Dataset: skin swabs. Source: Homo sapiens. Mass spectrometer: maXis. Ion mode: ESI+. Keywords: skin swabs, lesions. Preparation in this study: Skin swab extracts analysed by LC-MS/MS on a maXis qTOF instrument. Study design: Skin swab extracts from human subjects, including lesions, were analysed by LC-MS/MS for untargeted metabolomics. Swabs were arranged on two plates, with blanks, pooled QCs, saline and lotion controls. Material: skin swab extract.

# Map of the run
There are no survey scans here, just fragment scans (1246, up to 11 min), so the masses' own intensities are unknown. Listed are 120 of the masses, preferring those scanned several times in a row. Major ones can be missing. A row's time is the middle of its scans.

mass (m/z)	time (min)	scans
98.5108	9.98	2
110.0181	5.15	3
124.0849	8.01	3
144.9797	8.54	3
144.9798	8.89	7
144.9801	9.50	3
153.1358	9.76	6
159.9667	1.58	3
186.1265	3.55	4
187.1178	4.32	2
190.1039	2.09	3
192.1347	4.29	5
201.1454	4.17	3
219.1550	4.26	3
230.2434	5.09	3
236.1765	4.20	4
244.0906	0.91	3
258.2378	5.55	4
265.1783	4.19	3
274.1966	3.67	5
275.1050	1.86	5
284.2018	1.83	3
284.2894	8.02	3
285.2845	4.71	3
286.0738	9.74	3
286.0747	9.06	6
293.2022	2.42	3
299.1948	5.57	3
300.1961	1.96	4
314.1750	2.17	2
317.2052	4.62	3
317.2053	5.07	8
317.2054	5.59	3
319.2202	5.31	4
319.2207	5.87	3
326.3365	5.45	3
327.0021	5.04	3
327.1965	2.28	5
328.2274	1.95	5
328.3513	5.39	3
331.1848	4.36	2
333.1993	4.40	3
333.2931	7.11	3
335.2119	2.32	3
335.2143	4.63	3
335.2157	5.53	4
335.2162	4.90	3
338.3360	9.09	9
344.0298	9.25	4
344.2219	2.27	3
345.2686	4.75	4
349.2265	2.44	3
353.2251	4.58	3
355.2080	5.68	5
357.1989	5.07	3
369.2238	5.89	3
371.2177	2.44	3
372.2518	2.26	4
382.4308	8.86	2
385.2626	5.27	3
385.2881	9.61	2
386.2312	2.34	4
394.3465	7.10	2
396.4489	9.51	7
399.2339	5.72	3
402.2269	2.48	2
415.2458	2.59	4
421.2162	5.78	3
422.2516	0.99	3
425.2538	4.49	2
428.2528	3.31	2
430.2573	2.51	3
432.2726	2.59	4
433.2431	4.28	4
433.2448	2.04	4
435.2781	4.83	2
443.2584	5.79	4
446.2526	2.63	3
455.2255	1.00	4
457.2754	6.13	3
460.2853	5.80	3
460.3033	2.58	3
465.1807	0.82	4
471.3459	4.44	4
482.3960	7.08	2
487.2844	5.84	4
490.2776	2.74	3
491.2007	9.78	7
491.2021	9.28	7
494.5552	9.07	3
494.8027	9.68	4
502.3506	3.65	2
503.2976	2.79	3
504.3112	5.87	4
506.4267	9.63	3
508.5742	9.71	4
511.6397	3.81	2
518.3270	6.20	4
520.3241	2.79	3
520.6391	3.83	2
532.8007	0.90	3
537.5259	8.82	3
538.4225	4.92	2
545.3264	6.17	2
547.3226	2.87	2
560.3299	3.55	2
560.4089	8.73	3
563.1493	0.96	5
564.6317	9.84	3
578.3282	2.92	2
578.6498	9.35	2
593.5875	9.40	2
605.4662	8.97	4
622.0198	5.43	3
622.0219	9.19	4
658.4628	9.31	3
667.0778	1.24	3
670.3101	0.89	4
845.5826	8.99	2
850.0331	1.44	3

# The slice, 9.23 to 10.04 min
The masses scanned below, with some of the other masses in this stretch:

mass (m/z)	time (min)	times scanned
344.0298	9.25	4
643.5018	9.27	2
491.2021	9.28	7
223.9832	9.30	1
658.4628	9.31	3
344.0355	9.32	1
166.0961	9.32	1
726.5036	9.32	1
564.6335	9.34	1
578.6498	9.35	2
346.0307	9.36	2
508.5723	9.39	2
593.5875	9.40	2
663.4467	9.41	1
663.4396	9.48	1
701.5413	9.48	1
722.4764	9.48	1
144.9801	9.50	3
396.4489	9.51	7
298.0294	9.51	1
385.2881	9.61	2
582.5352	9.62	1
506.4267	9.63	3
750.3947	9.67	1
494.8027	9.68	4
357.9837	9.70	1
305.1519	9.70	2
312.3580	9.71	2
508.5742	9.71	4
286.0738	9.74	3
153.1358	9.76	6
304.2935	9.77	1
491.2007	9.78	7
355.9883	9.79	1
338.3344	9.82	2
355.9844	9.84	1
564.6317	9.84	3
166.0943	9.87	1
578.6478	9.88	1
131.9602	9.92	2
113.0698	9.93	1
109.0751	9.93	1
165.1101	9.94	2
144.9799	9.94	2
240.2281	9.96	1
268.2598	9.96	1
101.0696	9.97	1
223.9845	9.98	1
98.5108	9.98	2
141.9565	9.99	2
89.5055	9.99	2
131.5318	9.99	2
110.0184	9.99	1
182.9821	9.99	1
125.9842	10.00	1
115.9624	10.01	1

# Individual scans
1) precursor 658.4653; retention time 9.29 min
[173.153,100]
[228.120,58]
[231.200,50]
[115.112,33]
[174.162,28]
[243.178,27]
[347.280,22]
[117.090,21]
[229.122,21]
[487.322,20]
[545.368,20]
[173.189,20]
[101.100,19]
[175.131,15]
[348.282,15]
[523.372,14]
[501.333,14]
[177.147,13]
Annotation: Low-mass fragments fit 174.162 C8H20N3O+, 173.189 C11H25O+. No formula scored well. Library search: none.

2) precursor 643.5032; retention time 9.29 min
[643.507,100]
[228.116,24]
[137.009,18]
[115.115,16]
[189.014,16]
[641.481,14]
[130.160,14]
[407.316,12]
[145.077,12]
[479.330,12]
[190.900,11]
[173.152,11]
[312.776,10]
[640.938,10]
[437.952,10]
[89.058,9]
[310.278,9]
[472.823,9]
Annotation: Low-mass fragments fit 130.160 C8H20N+, 89.058 C4H9O2+. Often a marker: 89.058 (polyethylene glycol unit); isomers are possible. No formula scored well. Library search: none.

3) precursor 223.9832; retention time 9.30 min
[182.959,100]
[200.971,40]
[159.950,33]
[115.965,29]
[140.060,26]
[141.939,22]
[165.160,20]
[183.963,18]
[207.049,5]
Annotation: Likely inorganic or metal-containing ion. This scan alone may not settle the call.

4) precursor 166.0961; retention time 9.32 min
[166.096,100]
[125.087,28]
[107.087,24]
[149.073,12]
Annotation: Best ion formula, uncertain: C8H12N3O+. This scan alone may not settle the call.

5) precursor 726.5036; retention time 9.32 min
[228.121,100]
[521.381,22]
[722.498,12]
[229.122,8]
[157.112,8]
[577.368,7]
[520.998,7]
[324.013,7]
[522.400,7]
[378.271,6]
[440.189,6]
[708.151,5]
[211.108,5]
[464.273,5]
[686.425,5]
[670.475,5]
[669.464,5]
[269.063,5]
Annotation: Candidate ion formulas, none certain: C38H74NNaO8P+ 0.27; C40H73NO8P+ 0.24. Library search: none.

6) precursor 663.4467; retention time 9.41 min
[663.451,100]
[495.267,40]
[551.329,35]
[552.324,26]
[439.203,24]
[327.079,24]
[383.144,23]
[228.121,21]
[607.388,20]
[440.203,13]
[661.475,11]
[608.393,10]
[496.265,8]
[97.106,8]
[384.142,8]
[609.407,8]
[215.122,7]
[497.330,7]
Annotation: The ion is C42H64O4P+. This scan alone may not settle the call.

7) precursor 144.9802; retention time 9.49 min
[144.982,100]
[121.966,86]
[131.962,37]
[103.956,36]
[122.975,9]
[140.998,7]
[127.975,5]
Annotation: Likely inorganic or metal-containing ion.

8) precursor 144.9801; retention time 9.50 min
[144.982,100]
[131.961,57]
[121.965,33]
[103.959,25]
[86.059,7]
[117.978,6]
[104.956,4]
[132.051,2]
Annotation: Likely inorganic or metal-containing ion.

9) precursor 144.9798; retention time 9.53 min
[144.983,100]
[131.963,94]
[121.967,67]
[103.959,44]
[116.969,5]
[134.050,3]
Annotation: Likely inorganic or metal-containing ion.

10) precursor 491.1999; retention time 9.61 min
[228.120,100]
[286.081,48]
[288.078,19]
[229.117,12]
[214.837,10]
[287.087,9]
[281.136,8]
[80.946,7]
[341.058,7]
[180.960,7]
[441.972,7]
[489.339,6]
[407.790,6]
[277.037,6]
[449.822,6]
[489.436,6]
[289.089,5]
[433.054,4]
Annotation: Candidate ion formulas, none certain: C28H31N2O4S+ 0.08. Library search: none.

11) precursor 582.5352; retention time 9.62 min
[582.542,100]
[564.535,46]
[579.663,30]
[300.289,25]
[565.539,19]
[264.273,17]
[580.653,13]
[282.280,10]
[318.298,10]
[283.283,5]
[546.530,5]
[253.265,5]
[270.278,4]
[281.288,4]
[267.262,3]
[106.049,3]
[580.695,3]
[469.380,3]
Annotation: Low-mass fragments fit 106.049 C3H8NO3+. No formula scored well. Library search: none.

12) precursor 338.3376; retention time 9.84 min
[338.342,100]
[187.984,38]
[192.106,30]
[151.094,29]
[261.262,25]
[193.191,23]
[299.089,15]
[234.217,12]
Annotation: Best ion formula, uncertain: C22H44NO+. This scan alone may not settle the call. Some main peaks are unassigned, so the spectrum may be mixed.

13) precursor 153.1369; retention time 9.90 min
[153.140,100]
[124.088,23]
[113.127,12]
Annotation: Best ion formula, uncertain: C9H17N2+. This scan alone may not settle the call.

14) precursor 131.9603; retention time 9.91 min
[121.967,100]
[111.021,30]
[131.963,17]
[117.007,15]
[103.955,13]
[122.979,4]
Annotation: Likely inorganic or metal-containing ion. This scan alone may not settle the call.

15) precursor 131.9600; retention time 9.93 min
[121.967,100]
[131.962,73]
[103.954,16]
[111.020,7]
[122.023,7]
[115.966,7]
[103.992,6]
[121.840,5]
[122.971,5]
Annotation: Likely inorganic or metal-containing ion.

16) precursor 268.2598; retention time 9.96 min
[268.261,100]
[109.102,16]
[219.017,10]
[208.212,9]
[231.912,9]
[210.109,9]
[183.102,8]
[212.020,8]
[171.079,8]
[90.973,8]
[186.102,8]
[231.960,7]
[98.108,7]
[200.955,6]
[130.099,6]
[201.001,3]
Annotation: Best ion formula, uncertain: C17H34NO+. This scan alone may not settle the call.

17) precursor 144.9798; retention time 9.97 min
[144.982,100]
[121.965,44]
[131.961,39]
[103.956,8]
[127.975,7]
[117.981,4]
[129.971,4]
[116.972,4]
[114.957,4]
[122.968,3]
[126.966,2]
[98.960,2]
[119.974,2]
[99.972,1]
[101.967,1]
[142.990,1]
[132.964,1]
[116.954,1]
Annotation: Likely inorganic or metal-containing ion.

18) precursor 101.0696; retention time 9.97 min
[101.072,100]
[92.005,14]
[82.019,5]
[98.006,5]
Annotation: The ion is C4H9N2O+. This scan alone may not settle the call.

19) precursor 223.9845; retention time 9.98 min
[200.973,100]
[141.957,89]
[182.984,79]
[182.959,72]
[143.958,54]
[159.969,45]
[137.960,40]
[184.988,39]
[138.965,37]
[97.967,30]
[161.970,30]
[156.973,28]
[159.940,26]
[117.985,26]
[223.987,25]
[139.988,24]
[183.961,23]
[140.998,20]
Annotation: Likely inorganic or metal-containing ion. This scan alone may not settle the call.

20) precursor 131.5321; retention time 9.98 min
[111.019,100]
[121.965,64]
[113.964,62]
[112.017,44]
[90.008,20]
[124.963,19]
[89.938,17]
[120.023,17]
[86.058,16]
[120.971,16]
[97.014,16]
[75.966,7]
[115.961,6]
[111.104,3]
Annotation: Likely inorganic or metal-containing ion. This scan alone may not settle the call.

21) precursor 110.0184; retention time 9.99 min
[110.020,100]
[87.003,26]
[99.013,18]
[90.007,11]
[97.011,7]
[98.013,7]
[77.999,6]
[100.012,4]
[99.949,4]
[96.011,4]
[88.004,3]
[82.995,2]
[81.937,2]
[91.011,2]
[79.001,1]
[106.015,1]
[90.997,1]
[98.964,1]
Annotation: Likely inorganic or metal-containing ion.

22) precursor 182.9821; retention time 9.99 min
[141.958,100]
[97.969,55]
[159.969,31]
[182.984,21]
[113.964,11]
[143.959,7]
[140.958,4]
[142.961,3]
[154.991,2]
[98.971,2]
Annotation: Likely inorganic or metal-containing ion.

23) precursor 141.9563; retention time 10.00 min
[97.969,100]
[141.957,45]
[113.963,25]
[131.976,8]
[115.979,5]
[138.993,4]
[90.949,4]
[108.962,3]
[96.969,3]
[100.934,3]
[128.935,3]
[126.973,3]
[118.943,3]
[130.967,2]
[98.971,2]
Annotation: Likely inorganic or metal-containing ion.

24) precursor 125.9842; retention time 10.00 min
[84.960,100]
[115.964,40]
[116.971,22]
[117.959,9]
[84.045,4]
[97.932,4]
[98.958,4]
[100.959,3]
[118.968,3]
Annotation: Likely inorganic or metal-containing ion.

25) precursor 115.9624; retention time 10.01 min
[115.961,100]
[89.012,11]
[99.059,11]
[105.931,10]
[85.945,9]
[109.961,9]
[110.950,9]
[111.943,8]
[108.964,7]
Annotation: Likely inorganic or metal-containing ion. This scan alone may not settle the call.

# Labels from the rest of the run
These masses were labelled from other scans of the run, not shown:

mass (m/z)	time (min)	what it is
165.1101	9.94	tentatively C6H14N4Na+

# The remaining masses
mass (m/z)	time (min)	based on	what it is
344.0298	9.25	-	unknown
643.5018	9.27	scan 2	unknown
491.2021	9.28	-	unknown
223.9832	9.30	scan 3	probably an inorganic or metal-containing ion
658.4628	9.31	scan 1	unknown
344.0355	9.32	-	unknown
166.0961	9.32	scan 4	tentatively C8H12N3O+
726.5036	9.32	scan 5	unknown
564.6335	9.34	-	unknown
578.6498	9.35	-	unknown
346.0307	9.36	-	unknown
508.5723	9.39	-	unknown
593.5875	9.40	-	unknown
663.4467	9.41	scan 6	probably C42H64O4P+
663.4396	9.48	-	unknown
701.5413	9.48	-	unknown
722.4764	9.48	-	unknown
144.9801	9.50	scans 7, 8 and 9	probably an inorganic or metal-containing ion
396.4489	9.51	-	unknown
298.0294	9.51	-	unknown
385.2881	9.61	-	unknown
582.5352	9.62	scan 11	unknown
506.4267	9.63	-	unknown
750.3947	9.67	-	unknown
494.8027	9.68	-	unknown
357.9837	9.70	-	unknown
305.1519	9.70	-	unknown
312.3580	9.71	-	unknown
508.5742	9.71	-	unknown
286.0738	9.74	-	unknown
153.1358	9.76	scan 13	tentatively C9H17N2+
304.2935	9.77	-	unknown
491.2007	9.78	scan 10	unknown
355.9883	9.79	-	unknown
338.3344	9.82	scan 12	tentatively C22H44NO+ (the spectrum may be mixed)
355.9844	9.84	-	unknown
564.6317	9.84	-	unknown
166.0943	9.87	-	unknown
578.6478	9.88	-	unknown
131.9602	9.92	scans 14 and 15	probably an inorganic or metal-containing ion
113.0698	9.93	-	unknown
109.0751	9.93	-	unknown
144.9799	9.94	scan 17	probably an inorganic or metal-containing ion
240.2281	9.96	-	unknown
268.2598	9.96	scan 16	tentatively C17H34NO+
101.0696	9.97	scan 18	probably C4H9N2O+
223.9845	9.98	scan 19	probably an inorganic or metal-containing ion
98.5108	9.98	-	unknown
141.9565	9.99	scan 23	probably an inorganic or metal-containing ion
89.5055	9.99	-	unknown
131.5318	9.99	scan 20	probably an inorganic or metal-containing ion
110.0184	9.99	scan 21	probably an inorganic or metal-containing ion
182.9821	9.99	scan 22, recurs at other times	probably an inorganic or metal-containing ion (perhaps background, or a peak's tail)
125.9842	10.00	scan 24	probably an inorganic or metal-containing ion
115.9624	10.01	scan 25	probably an inorganic or metal-containing ion